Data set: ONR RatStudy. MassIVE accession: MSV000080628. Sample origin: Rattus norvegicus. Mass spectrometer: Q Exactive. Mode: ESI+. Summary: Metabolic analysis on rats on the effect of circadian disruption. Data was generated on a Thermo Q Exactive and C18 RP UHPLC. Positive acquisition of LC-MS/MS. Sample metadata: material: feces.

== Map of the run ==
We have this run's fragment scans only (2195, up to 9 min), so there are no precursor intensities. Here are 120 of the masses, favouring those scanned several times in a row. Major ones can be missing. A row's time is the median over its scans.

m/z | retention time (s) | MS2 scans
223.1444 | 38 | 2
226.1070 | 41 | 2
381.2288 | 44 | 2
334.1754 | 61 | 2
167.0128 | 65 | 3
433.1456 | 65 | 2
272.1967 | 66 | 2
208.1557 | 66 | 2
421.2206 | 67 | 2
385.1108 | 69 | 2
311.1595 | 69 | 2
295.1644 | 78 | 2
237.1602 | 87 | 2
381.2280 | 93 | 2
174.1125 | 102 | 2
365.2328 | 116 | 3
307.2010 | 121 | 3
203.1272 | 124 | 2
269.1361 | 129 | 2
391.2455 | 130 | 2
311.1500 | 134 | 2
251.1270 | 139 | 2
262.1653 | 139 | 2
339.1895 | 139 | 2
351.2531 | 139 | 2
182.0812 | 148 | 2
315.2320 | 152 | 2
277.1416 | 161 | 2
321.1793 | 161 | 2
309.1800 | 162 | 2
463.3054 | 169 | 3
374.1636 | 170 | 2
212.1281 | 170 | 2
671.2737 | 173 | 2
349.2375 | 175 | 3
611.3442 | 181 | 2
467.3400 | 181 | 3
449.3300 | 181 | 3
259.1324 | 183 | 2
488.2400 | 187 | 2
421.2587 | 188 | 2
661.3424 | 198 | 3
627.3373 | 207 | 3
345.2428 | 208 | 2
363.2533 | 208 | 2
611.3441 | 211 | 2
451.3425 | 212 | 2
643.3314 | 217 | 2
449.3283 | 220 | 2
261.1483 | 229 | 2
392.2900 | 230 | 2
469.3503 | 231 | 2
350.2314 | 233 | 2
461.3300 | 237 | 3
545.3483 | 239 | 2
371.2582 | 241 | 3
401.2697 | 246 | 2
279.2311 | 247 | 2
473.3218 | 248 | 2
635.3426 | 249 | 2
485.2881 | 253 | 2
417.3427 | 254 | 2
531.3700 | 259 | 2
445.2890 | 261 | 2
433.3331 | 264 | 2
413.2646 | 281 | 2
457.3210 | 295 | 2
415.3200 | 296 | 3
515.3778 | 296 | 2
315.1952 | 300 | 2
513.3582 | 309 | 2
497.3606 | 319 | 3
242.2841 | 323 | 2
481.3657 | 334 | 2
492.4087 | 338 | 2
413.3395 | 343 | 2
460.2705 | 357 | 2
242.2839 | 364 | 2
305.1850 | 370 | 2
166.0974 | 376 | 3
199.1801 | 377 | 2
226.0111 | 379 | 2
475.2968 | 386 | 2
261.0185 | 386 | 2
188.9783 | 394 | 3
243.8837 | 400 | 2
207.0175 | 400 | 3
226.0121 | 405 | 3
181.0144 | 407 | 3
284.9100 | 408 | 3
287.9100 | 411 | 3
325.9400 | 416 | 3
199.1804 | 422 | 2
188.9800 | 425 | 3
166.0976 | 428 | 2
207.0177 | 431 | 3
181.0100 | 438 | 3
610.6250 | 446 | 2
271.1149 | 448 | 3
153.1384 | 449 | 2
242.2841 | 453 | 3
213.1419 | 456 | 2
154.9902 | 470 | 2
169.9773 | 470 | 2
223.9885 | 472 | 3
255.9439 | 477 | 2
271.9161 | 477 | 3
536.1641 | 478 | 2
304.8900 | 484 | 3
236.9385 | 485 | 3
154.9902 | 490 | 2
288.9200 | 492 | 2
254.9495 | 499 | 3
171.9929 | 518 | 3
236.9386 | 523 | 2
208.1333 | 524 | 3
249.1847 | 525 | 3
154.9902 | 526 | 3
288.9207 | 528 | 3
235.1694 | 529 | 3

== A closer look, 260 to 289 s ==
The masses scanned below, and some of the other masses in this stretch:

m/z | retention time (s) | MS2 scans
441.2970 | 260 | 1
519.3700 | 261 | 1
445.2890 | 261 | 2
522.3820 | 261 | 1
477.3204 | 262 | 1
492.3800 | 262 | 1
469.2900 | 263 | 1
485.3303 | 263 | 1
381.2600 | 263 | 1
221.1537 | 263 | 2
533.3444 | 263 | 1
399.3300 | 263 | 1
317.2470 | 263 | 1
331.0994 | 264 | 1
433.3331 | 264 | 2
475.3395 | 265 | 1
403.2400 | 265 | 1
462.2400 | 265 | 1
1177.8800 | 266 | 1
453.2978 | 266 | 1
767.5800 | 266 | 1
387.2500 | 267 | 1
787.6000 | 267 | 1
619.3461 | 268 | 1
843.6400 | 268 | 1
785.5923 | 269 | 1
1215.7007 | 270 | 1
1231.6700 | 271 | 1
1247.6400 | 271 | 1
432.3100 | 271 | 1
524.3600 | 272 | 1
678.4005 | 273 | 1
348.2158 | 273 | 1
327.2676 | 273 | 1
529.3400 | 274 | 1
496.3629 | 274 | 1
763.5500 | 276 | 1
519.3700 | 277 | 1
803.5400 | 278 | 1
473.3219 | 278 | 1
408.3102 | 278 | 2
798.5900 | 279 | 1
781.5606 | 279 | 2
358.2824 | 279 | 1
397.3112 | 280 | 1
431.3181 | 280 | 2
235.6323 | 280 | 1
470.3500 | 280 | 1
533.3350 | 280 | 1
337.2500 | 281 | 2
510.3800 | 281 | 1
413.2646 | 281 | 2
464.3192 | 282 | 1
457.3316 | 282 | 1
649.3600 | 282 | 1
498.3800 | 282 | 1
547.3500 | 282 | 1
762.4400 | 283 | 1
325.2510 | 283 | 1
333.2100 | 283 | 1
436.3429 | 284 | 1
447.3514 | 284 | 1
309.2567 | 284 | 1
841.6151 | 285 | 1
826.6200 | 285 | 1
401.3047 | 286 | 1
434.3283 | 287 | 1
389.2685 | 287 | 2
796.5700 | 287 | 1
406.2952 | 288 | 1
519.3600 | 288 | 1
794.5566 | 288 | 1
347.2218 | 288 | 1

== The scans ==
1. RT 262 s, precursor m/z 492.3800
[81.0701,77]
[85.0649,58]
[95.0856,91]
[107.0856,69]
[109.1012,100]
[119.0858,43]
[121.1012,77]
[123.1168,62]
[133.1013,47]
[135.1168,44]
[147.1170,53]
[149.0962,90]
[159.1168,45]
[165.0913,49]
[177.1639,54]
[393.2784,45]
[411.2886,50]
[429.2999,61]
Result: Fragments with one fitting formula: 159.1168 C12H15+, 147.1170 C11H15+, 135.1168 C10H15+, 133.1013 C10H13+, 123.1168 C9H15+, 119.0858 C9H11+, 109.1012 C8H13+, 107.0856 C8H11+, 95.0856 C7H11+, 81.0701 C6H9+. Candidate ion formulas, none certain: C28H50N3O4+, score 0.18; C33H50NO2+, score 0.12. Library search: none.

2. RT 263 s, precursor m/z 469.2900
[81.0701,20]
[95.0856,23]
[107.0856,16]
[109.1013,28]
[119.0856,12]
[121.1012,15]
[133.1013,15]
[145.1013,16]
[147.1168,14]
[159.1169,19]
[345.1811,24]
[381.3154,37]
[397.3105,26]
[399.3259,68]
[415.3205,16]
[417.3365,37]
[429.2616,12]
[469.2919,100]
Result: Tentative composition C27H42NaO5+. This ion alone may not settle the call. (p = 0.68).
Peak formulas, by exact mass: 469.2919: C27H42NaO5+ precursor; 159.1169: C12H15+; 147.1168: C11H15+; 145.1013: C11H13+; 133.1013: C10H13+; 119.0856: C9H11+; 109.1013: C8H13+; 107.0856: C8H11+; 95.0856: C7H11+; 81.0701: C6H9+

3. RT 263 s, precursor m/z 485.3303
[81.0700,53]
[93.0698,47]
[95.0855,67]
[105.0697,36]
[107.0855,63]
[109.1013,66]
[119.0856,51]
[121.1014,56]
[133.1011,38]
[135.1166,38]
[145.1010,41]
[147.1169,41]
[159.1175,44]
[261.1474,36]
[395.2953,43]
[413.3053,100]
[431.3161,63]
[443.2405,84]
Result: The ion is C30H45O5+. (p = 1.00).
Peak formulas, by exact mass: 431.3161: C27H43O4+ loss of C3H2O; 413.3053: C27H41O3+ loss of C3H4O2; 395.2953: C27H39O2+ loss of C3H6O3; 261.1474: C16H21O3+; 159.1175: C12H15+; 147.1169: C11H15+; 145.1010: C11H13+; 135.1166: C10H15+; 133.1011: C10H13+; 119.0856: C9H11+; 109.1013: C8H13+; 107.0855: C8H11+; 105.0697: C8H9+; 95.0855: C7H11+; 93.0698: C7H9+; 81.0700: C6H9+

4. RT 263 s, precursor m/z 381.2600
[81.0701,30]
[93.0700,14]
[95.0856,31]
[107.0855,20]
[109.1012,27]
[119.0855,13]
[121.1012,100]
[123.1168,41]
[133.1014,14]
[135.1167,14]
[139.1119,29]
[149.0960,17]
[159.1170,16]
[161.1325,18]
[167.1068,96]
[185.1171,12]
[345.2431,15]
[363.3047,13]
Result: Fragments with one fitting formula: 161.1325 C12H17+, 159.1170 C12H15+, 135.1167 C10H15+, 133.1014 C10H13+, 123.1168 C9H15+, 119.0855 C9H11+, 109.1012 C8H13+, 107.0855 C8H11+, 95.0856 C7H11+, 93.0700 C7H9+, 81.0701 C6H9+. Formula: undetermined. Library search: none.

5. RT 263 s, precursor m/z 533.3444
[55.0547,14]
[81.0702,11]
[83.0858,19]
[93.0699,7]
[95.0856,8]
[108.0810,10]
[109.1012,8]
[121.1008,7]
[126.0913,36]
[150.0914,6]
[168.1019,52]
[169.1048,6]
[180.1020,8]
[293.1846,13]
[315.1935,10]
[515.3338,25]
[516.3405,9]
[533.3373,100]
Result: Precursor loses H2O to 515.3338. Fragments with one fitting formula: 109.1012 C8H13+, 108.0810 C7H10N+, 95.0856 C7H11+, 93.0699 C7H9+, 83.0858 C6H11+, 81.0702 C6H9+, 55.0547 C4H7+. Candidate ion formulas, none certain: C26H49N2O9+, score 0.46. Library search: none.

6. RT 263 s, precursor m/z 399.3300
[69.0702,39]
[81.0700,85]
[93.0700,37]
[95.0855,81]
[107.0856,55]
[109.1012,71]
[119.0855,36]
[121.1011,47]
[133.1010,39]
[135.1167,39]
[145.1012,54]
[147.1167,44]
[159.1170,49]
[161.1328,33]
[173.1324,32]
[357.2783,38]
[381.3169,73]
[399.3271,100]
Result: Fragments with one fitting formula: 173.1324 C13H17+, 161.1328 C12H17+, 159.1170 C12H15+, 147.1167 C11H15+, 145.1012 C11H13+, 135.1167 C10H15+, 133.1010 C10H13+, 119.0855 C9H11+, 109.1012 C8H13+, 107.0856 C8H11+, 95.0855 C7H11+, 93.0700 C7H9+, 81.0700 C6H9+, 69.0702 C5H9+. Candidate ion formulas, none certain: C24H47O2S+, score 0.24. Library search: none.

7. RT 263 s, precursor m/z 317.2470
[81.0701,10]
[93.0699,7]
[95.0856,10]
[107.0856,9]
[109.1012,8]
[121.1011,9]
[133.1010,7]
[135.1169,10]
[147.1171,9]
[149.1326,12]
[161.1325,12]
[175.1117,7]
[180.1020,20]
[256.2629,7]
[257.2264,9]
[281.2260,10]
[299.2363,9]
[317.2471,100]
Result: The ion is C21H33O2+. (p = 1.00).
Candidates for C21H32O2 [M+H]+, with the chance of each: CC(=O)C1=CCC2C3CCC4CC(O)CCC4(C)C3CCC12C: 16%; CC(=O)C1CC(=O)C2C3CCC4CCCCC4(C)C3CCC12C: 3%; something else: 81%
Peak formulas, by exact mass: 317.2471: C21H33O2+ precursor; 299.2363: C21H31O+ loss of H2O; 281.2260: C21H29+ loss of 2 H2O; 257.2264: C19H29+ loss of C2H4O2; 175.1117: C12H15O+ loss of C9H18O; 161.1325: C12H17+ loss of C9H16O2; 149.1326: C11H17+ loss of C10H16O2; 147.1171: C11H15+ loss of C10H18O2; 135.1169: C10H15+ loss of C11H18O2; 133.1010: C10H13+ loss of C11H20O2; 109.1012: C8H13+; 107.0856: C8H11+; 95.0856: C7H11+; 93.0699: C7H9+; 81.0701: C6H9+

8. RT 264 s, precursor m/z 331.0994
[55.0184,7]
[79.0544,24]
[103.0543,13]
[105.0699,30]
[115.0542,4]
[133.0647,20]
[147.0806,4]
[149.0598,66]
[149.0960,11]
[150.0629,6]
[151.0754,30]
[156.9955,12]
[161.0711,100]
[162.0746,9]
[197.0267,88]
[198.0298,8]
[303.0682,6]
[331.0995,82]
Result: Likely 4,4'-Sulfonylbis[2-(prop-2-en-1-yl)phenol], C=CCc1cc(S(=O)(=O)c2ccc(O)c(CC=C)c2)ccc1O (C18H18O4S, [M+H]+). (p = 0.78).
Candidates for C18H18O4S [M+H]+, with the chance of each: 4,4'-Sulfonylbis[2-(prop-2-en-1-yl)phenol], C=CCc1cc(S(=O)(=O)c2ccc(O)c(CC=C)c2)ccc1O: 78%; 1-prop-2-enoxy-4-(4-prop-2-enoxyphenyl)sulfonylbenzene, C=CCOc1ccc(S(=O)(=O)c2ccc(OCC=C)cc2)cc1: 12%; something else: 10%
Peak formulas, by exact mass: 331.0995: C18H19O4S+ precursor; 303.0682: C16H15O4S+ loss of C2H4; 197.0267: C9H9O3S+ (piece *S(=O)(=O)c1ccc(O)c(CC=C)c1); 156.9955: C6H5O3S+ loss of C12H14O; 151.0754: C9H11O2+ loss of C9H8O2S; 149.0960: C10H13O+ loss of C8H6O3S; 149.0598: C9H9O2+ loss of C9H10O2S; 133.0647: C9H9O+ (piece *c1ccc(O)c(CC=C)c1); 115.0542: C9H7+; 105.0699: C8H9+; 103.0543: C8H7+; 79.0544: C6H7+; 55.0184: C3H3O+

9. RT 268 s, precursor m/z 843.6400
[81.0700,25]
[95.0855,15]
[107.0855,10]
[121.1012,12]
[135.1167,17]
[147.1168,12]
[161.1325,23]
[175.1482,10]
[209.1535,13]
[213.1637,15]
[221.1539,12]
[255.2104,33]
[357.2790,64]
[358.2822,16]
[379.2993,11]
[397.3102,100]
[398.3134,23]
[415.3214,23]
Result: Fragments with one fitting formula: 161.1325 C12H17+, 147.1168 C11H15+, 135.1167 C10H15+, 107.0855 C8H11+, 95.0855 C7H11+, 81.0700 C6H9+. Formula: undetermined. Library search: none.

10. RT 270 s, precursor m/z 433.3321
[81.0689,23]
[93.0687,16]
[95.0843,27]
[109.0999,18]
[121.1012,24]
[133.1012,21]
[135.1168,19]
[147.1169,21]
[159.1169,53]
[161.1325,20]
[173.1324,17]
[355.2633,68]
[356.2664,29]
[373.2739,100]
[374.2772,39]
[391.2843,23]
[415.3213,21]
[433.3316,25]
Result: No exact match. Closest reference: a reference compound, CC(CCC(=O)OCC=CCO)C1CCC2C3C(O)C(O)C4CC(O)CCC4(C)C3CCC12C ([M+H]+ 479.3367), shifted by -46.0055 (-CH2O2). 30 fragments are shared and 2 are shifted. That gives C27H44O4 ([M+H]+). The scaffold is a hypothesis.
Peak formulas, by exact mass: 433.3316: C27H45O4+ precursor; 415.3213: C27H43O3+ loss of H2O; 373.2739: C24H37O3+ loss of C3H8O; 355.2633: C24H35O2+; 173.1324: C13H17+; 161.1325: C12H17+; 159.1169: C12H15+; 147.1169: C11H15+; 135.1168: C10H15+; 133.1012: C10H13+; 93.0687: C7H9+; 81.0689: C6H9+

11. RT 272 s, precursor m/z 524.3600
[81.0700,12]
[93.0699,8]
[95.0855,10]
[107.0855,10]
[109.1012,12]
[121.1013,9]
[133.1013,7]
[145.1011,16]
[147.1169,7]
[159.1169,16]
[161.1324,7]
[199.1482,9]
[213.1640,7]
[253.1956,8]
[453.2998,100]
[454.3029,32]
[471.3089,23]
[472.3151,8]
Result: Ion C29H50NO7+, likely [M+NH4]+ of C29H46O7; structure open. This scan alone may not settle the call. (p = 0.83).
Peak formulas, by exact mass: 471.3089: C29H43O5+ loss of 2 H2O + NH3; 453.2998: C29H41O4+; 253.1956: C19H25+; 213.1640: C16H21+; 199.1482: C15H19+; 161.1324: C12H17+; 159.1169: C12H15+; 147.1169: C11H15+; 145.1011: C11H13+; 133.1013: C10H13+; 109.1012: C8H13+; 107.0855: C8H11+; 95.0855: C7H11+; 93.0699: C7H9+; 81.0700: C6H9+

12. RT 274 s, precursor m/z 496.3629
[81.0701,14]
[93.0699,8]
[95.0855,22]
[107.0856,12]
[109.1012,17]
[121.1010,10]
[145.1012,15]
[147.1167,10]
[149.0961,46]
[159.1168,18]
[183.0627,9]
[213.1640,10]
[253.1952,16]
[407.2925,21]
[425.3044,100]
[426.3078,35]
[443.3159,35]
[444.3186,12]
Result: Ion C28H50NO6+, likely [M+NH4]+ of C28H46O6; structure open. (p = 0.96).
Candidates for C28H46O6 [M+NH4]+, with the chance of each: CC(CC=CC(CO)CC(=O)O)C1CCC2C3C(O)CC4CC(O)CCC4(C)C3CC(O)C12C: 14%; CCC1C(O)C2C(CC(O)C3(C)C(C(C)CC4(C(=O)O)CC4O)CCC23)C2(C)CCC(O)CC12: 6%; something else: 80%
Peak formulas, by exact mass: 443.3159: C28H43O4+ loss of 2 H2O + NH3; 425.3044: C28H41O3+; 407.2925: C28H39O2+; 253.1952: C19H25+; 213.1640: C16H21+; 159.1168: C12H15+; 149.0961: C10H13O+; 147.1167: C11H15+; 145.1012: C11H13+; 109.1012: C8H13+; 107.0856: C8H11+; 95.0855: C7H11+; 93.0699: C7H9+; 81.0701: C6H9+

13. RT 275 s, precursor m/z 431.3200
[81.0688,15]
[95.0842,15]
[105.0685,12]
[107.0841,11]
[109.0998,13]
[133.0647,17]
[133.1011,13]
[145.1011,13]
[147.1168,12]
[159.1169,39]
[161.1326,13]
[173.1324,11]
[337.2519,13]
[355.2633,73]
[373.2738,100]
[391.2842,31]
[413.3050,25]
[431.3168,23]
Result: Fragments with one fitting formula: 173.1324 C13H17+, 161.1326 C12H17+, 159.1169 C12H15+, 147.1168 C11H15+, 145.1011 C11H13+, 133.1011 C10H13+. Formula: undetermined. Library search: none.

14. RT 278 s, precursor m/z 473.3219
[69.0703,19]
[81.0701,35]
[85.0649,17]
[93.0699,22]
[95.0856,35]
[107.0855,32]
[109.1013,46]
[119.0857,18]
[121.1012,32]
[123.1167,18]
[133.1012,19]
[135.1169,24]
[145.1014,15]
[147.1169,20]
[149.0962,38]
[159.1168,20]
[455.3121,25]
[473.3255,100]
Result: The ion is C29H45O5+. (p = 0.99).
Peak formulas, by exact mass: 473.3255: C29H45O5+ precursor; 159.1168: C12H15+; 149.0962: C10H13O+; 147.1169: C11H15+; 145.1014: C11H13+; 135.1169: C10H15+; 133.1012: C10H13+; 123.1167: C9H15+; 119.0857: C9H11+; 109.1013: C8H13+; 107.0855: C8H11+; 95.0856: C7H11+; 93.0699: C7H9+; 85.0649: C5H9O+; 81.0701: C6H9+; 69.0703: C5H9+

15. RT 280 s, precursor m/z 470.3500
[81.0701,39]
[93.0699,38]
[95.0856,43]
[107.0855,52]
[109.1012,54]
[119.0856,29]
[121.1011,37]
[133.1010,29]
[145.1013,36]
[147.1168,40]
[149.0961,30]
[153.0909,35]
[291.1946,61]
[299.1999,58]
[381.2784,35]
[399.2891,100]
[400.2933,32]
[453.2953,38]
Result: Ion C26H48NO6+, likely [M+NH4]+ of C26H44O6; structure open. This scan alone may not settle the call. (p = 0.87).
Peak formulas, by exact mass: 399.2891: C26H39O3+; 381.2784: C26H37O2+; 153.0909: C9H13O2+; 149.0961: C10H13O+; 147.1168: C11H15+; 145.1013: C11H13+; 133.1010: C10H13+; 119.0856: C9H11+; 109.1012: C8H13+; 107.0855: C8H11+; 95.0856: C7H11+; 93.0699: C7H9+; 81.0701: C6H9+

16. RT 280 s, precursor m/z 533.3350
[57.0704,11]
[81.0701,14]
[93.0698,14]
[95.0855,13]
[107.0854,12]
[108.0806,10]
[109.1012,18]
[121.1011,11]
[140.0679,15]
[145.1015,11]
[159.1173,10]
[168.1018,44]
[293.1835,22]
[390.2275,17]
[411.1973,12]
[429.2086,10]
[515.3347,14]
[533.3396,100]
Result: Fragments with one fitting formula: 159.1173 C12H15+, 145.1015 C11H13+, 109.1012 C8H13+, 108.0806 C7H10N+, 107.0854 C8H11+, 95.0855 C7H11+, 93.0698 C7H9+, 81.0701 C6H9+, 57.0704 C4H9+. Formula: undetermined. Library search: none.

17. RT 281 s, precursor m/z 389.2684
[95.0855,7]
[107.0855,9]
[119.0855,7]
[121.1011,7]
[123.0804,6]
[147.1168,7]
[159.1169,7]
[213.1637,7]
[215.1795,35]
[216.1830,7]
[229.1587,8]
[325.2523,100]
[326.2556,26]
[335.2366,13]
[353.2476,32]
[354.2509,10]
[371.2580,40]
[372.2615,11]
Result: Tentatively 3,12-Diketocholanic acid, CC(CCC(=O)O)C1CCC2C3CCC4CC(=O)CCC4(C)C3CC(=O)C12C or a related isomer (C24H36O4, [M+H]+). (p = 0.52).
Candidates for C24H36O4 [M+H]+, with the chance of each: 3,12-Diketocholanic acid, CC(CCC(=O)O)C1CCC2C3CCC4CC(=O)CCC4(C)C3CC(=O)C12C: 40%; 7,12-Dioxo-5beta-cholan-24-oic acid, CC(CCC(=O)O)C1CCC2C3C(=O)CC4CCCCC4(C)C3CC(=O)C12C: 4%; something else: 56%
Peak formulas, by exact mass: 371.2580: C24H35O3+ loss of H2O; 353.2476: C24H33O2+ loss of 2 H2O; 335.2366: C24H31O+ loss of 3 H2O; 325.2523: C23H33O+ loss of CH2O2 + H2O; 229.1587: C16H21O+ loss of C8H16O3; 215.1795: C16H23+ loss of C8H14O4; 213.1637: C16H21+ loss of C8H16O4; 159.1169: C12H15+; 147.1168: C11H15+; 123.0804: C8H11O+; 119.0855: C9H11+; 107.0855: C8H11+; 95.0855: C7H11+

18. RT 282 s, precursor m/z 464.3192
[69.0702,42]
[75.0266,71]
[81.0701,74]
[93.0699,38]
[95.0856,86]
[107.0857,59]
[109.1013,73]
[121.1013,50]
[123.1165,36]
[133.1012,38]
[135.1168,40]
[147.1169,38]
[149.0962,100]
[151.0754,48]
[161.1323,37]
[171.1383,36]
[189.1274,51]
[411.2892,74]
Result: Tentative composition C27H46NO3S+. This scan alone may not settle the call. (p = 0.70).
Peak formulas, by exact mass: 189.1274: C13H17O+; 171.1383: C10H19O2+; 161.1323: C12H17+; 151.0754: C9H11O2+; 149.0962: C10H13O+; 147.1169: C11H15+; 135.1168: C10H15+; 133.1012: C10H13+; 123.1165: C9H15+; 109.1013: C8H13+; 107.0857: C8H11+; 95.0856: C7H11+; 93.0699: C7H9+; 81.0701: C6H9+; 75.0266: C3H7S+; 69.0702: C5H9+

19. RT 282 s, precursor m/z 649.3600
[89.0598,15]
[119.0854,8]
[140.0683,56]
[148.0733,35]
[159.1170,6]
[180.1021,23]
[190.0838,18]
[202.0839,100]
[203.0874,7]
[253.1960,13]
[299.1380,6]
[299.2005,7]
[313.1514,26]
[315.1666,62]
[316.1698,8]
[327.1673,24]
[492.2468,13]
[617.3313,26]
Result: Tentative composition C34H50N4NaO7+. (p = 0.50).
Peak formulas, by exact mass: 617.3313: C33H46N4NaO6+ loss of CH4O; 299.2005: C20H27O2+; 253.1960: C19H25+; 202.0839: C10H13NNaO2+; 190.0838: C9H13NNaO2+; 180.1021: C10H14NO2+; 159.1170: C12H15+; 148.0733: C7H11NNaO+; 140.0683: C5H11NNaO2+; 119.0854: C9H11+

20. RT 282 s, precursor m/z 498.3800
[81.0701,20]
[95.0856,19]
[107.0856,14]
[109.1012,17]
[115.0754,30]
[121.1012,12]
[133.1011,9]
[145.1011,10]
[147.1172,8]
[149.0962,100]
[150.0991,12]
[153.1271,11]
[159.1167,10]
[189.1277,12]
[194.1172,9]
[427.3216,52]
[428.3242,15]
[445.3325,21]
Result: Tentatively Brassinolide, CC(C)C(C)C(O)C(O)C(C)C1CCC2C3COC(=O)C4CC(O)C(O)CC4(C)C3CCC12C or a related isomer (C28H48O6, [M+NH4]+). (p = 0.60).
Candidates for C28H48O6 [M+NH4]+, with the chance of each: Brassinolide, CC(C)C(C)C(O)C(O)C(C)C1CCC2C3COC(=O)C4CC(O)C(O)CC4(C)C3CCC12C: 35%; something else: 65%
Peak formulas, by exact mass: 445.3325: C28H45O4+ loss of 2 H2O + NH3; 427.3216: C28H43O3+; 194.1172: C11H16NO2+; 189.1277: C13H17O+; 159.1167: C12H15+; 153.1271: C10H17O+; 149.0962: C10H13O+; 147.1172: C11H15+; 145.1011: C11H13+; 133.1011: C10H13+; 115.0754: C6H11O2+; 109.1012: C8H13+; 107.0856: C8H11+; 95.0856: C7H11+; 81.0701: C6H9+

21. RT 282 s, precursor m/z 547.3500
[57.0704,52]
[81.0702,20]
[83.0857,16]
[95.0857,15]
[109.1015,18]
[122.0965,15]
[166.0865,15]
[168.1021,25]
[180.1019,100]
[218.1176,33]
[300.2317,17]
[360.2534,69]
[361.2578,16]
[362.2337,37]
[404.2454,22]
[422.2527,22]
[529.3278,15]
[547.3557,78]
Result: Fragments with one fitting formula: 122.0965 C8H12N+, 109.1015 C8H13+, 95.0857 C7H11+, 83.0857 C6H11+, 81.0702 C6H9+, 57.0704 C4H9+. Formula: undetermined. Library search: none.

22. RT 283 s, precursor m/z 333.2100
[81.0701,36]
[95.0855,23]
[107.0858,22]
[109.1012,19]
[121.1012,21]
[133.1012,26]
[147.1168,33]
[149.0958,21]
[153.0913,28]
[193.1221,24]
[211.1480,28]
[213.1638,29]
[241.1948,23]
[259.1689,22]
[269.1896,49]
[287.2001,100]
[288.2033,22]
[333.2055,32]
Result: Fragments with one fitting formula: 147.1168 C11H15+, 133.1012 C10H13+, 109.1012 C8H13+, 107.0858 C8H11+, 95.0855 C7H11+, 81.0701 C6H9+. Formula: undetermined. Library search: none.

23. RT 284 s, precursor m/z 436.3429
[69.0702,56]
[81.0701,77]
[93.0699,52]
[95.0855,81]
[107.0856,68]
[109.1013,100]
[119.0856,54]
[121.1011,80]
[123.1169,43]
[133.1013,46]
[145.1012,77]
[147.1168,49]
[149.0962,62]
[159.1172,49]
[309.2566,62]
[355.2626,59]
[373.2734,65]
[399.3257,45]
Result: The ion is C26H46NO4+. This scan alone may not settle the call. (p = 0.97).
Peak formulas, by exact mass: 373.2734: C24H37O3+; 355.2626: C24H35O2+; 309.2566: C23H33+; 159.1172: C12H15+; 149.0962: C10H13O+; 147.1168: C11H15+; 145.1012: C11H13+; 133.1013: C10H13+; 123.1169: C9H15+; 119.0856: C9H11+; 109.1013: C8H13+; 107.0856: C8H11+; 95.0855: C7H11+; 93.0699: C7H9+; 81.0701: C6H9+; 69.0702: C5H9+

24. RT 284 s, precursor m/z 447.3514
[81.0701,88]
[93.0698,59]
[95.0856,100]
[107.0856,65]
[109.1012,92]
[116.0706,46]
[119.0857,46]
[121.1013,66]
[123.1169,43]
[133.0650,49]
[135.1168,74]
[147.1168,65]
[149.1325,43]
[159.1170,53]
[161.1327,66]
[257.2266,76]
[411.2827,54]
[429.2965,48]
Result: Fragments with one fitting formula: 161.1327 C12H17+, 159.1170 C12H15+, 149.1325 C11H17+, 147.1168 C11H15+, 135.1168 C10H15+, 123.1169 C9H15+, 119.0857 C9H11+, 116.0706 C5H10NO2+, 109.1012 C8H13+, 107.0856 C8H11+, 95.0856 C7H11+, 93.0698 C7H9+, 81.0701 C6H9+. Formula: undetermined. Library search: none.

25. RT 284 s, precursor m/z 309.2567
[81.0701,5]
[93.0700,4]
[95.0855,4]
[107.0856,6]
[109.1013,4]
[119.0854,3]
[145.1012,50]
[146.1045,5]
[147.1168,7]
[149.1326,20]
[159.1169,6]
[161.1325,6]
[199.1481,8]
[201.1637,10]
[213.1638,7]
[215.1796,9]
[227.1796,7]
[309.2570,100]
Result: Tentative composition C23H33+. Possibly formed in the source. (p = 0.88).
Peak formulas, by exact mass: 309.2570: C23H33+ precursor; 227.1796: C17H23+ loss of C6H10; 215.1796: C16H23+ loss of C7H10; 213.1638: C16H21+ loss of C7H12; 201.1637: C15H21+ loss of C8H12; 199.1481: C15H19+ loss of C8H14; 161.1325: C12H17+ loss of C11H16; 159.1169: C12H15+ loss of C11H18; 149.1326: C11H17+ loss of C12H16; 147.1168: C11H15+ loss of C12H18; 145.1012: C11H13+ loss of C12H20; 119.0854: C9H11+ loss of C14H22; 109.1013: C8H13+; 107.0856: C8H11+; 95.0855: C7H11+; 93.0700: C7H9+; 81.0701: C6H9+

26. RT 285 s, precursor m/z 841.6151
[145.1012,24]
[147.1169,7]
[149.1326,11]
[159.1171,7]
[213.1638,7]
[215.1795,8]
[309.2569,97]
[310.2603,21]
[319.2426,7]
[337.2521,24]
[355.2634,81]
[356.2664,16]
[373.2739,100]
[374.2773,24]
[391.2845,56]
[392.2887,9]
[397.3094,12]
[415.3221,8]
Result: Fragments with one fitting formula: 159.1171 C12H15+, 149.1326 C11H17+, 147.1169 C11H15+, 145.1012 C11H13+. Formula: undetermined. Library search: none.

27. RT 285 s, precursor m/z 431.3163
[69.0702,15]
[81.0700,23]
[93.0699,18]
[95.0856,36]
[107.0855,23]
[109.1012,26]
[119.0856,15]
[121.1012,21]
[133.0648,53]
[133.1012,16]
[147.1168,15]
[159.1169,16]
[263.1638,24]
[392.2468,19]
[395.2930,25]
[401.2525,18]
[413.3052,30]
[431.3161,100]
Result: The ion is C27H43O4+. This scan alone may not settle the call. (p = 0.98).
Peak formulas, by exact mass: 431.3161: C27H43O4+ precursor; 413.3052: C27H41O3+ loss of H2O; 395.2930: C27H39O2+ loss of 2 H2O; 263.1638: C16H23O3+ loss of C11H20O; 159.1169: C12H15+; 147.1168: C11H15+; 133.1012: C10H13+; 133.0648: C9H9O+; 119.0856: C9H11+; 109.1012: C8H13+; 107.0855: C8H11+; 95.0856: C7H11+; 93.0699: C7H9+; 81.0700: C6H9+; 69.0702: C5H9+

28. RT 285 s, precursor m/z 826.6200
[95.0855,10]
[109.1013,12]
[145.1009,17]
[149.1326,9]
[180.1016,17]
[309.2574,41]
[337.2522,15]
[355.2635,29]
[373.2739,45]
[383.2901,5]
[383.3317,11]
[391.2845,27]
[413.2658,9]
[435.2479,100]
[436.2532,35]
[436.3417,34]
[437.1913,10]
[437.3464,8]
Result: Fragments with one fitting formula: 149.1326 C11H17+, 145.1009 C11H13+, 109.1013 C8H13+, 95.0855 C7H11+. Formula: undetermined. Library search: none.

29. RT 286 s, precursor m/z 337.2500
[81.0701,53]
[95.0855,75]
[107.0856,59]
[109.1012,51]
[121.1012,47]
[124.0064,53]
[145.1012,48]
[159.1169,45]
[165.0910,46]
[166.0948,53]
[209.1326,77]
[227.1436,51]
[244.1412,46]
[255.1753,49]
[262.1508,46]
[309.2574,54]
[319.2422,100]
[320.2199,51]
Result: Fragments with one fitting formula: 159.1169 C12H15+, 145.1012 C11H13+, 109.1012 C8H13+, 107.0856 C8H11+, 95.0855 C7H11+, 81.0701 C6H9+. Formula: undetermined. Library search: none.

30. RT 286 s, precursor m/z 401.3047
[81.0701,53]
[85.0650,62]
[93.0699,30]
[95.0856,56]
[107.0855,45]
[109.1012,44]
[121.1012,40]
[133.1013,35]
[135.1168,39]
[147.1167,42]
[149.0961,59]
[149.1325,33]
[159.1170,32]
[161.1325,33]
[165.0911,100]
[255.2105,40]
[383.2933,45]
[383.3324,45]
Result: The ion is C26H41O3+. (p = 1.00).
Candidates, with the chance of each: Inecalcitol, CC(CC#CC(C)(C)O)C1CCC2C(=CC=C3CC(O)CC(O)C3)CCCC21C as [M+H]+: 40%; CC=C1C(=O)C2C(CCC3(C)C(C(C)CCC(=O)O)CCC23)C2(C)CCCCC12 as [M+H]+: 5%; CC(=O)OC1CCC2(C)C(CCC3C2CCC2(C)C(C(C)CCC(=O)O)CCC32)C1 as [M+H-H2O]+: 3%; something else: 52%
Peak formulas, by exact mass: 383.2933: C26H39O2+ loss of H2O; 255.2105: C19H27+ loss of C7H14O3; 165.0911: C10H13O2+; 161.1325: C12H17+; 159.1170: C12H15+; 149.1325: C11H17+; 149.0961: C10H13O+; 147.1167: C11H15+; 135.1168: C10H15+; 133.1013: C10H13+; 109.1012: C8H13+; 107.0855: C8H11+; 95.0856: C7H11+; 93.0699: C7H9+; 85.0650: C5H9O+; 81.0701: C6H9+

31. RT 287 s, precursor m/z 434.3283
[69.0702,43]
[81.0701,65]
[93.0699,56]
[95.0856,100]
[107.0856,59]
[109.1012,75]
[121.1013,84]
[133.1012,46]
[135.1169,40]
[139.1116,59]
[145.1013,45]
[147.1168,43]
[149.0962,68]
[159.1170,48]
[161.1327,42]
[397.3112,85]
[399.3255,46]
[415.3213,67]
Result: Tentative composition C26H44NO4+. (p = 0.78).
Peak formulas, by exact mass: 161.1327: C12H17+; 159.1170: C12H15+; 149.0962: C10H13O+; 147.1168: C11H15+; 145.1013: C11H13+; 139.1116: C9H15O+; 135.1169: C10H15+; 133.1012: C10H13+; 109.1012: C8H13+; 107.0856: C8H11+; 95.0856: C7H11+; 93.0699: C7H9+; 81.0701: C6H9+; 69.0702: C5H9+

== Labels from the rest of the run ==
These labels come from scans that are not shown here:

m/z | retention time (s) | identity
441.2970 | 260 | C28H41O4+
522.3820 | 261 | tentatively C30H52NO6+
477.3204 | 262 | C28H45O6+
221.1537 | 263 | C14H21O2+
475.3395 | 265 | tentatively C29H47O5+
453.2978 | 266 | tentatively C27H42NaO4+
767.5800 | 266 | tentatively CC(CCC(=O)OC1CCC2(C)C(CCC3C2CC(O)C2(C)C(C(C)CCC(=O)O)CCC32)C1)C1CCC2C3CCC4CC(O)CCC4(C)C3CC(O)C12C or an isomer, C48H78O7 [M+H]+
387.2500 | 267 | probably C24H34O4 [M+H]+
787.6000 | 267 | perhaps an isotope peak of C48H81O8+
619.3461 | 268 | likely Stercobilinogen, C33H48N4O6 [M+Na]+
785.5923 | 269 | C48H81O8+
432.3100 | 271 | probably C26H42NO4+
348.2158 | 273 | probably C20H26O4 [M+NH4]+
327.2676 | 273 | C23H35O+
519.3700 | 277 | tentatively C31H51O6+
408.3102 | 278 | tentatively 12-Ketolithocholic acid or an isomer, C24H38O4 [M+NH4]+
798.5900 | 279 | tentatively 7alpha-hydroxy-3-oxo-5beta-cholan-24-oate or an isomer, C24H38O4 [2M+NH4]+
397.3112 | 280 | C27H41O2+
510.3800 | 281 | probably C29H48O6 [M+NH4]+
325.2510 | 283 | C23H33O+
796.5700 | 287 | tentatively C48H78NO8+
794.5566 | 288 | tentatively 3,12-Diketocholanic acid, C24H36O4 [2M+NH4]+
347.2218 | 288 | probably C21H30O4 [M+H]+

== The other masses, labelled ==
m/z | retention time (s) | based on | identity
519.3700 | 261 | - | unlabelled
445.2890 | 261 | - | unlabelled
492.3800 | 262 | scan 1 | unlabelled
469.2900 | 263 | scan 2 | tentatively C27H42NaO5+
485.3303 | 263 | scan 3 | C30H45O5+
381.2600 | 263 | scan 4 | unlabelled
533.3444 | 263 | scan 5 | unlabelled
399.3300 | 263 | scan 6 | unlabelled
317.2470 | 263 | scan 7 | C21H33O2+
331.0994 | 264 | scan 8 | likely 4,4'-Sulfonylbis[2-(prop-2-en-1-yl)phenol], C18H18O4S [M+H]+, usually a lab contaminant
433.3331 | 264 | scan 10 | probably C27H44O4 [M+H]+
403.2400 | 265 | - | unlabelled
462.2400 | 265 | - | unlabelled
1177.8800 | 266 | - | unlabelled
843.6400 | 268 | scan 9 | unlabelled
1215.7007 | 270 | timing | probably [2M+Na]+ of the molecule that gives 619.3461 (likely Stercobilinogen)
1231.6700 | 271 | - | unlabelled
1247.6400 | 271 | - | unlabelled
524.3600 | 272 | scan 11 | probably C29H46O7 [M+NH4]+
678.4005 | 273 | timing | probably [2M+NH4]+ of the molecule that gives 348.2158 (C20H26O4)
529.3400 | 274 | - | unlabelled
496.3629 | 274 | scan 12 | probably C28H46O6 [M+NH4]+
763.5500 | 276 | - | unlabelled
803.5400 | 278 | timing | probably [2M+Na]+ of the molecule that gives 408.3102 (tentatively 12-Ketolithocholic acid or an isomer)
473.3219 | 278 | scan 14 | C29H45O5+
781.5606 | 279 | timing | probably [2M+H]+ of the molecule that gives 408.3102 (tentatively 12-Ketolithocholic acid or an isomer)
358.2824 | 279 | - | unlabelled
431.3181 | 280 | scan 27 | probably C27H43O4+
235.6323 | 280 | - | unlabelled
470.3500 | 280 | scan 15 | probably C26H44O6 [M+NH4]+
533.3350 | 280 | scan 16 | unlabelled
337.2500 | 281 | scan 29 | unlabelled
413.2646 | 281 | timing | probably [M+Na]+ of the molecule that gives 408.3102 (tentatively 12-Ketolithocholic acid or an isomer)
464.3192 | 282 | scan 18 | tentatively C27H46NO3S+
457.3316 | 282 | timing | probably [M+H-2H2O]+ of the molecule that gives 510.3800 (C29H48O6)
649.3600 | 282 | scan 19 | tentatively C34H50N4NaO7+
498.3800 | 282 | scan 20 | tentatively Brassinolide or an isomer, C28H48O6 [M+NH4]+
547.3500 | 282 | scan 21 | unlabelled
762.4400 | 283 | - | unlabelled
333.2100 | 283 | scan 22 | unlabelled
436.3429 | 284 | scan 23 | probably C26H46NO4+
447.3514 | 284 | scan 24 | unlabelled
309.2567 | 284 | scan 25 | tentatively C23H33+
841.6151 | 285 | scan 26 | unlabelled
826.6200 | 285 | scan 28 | unlabelled
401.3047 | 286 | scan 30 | C26H41O3+
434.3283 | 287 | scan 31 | tentatively C26H44NO4+
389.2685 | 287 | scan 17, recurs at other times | tentatively 3,12-Diketocholanic acid or an isomer, C24H36O4 [M+H]+ (perhaps background, or a peak's tail)
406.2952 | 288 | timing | probably [M+NH4]+ of the molecule that gives 794.5566 (tentatively 3,12-Diketocholanic acid)
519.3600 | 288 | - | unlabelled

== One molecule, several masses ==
- At 268 s, 2 masses probably come from one molecule, likely Stercobilinogen (C33H48N4O6): 619.3461 [M+Na]+ and 1215.7007 [2M+Na]+.
- At 273 s, 2 masses probably come from one molecule, C20H26O4: 348.2158 [M+NH4]+ and 678.4005 [2M+NH4]+.
- At 278 s, 4 masses probably come from one molecule, tentatively 12-Ketolithocholic acid or an isomer (C24H38O4): 408.3102 [M+NH4]+, 413.2646 [M+Na]+, 781.5606 [2M+H]+ and 803.5400 [2M+Na]+.
- At 281 s, 2 masses probably come from one molecule, C29H48O6: 510.3800 [M+NH4]+ and 457.3316 [M+H-2H2O]+.
- At 288 s, 2 masses probably come from one molecule, tentatively 3,12-Diketocholanic acid (C24H36O4): 794.5566 [2M+NH4]+ and 406.2952 [M+NH4]+.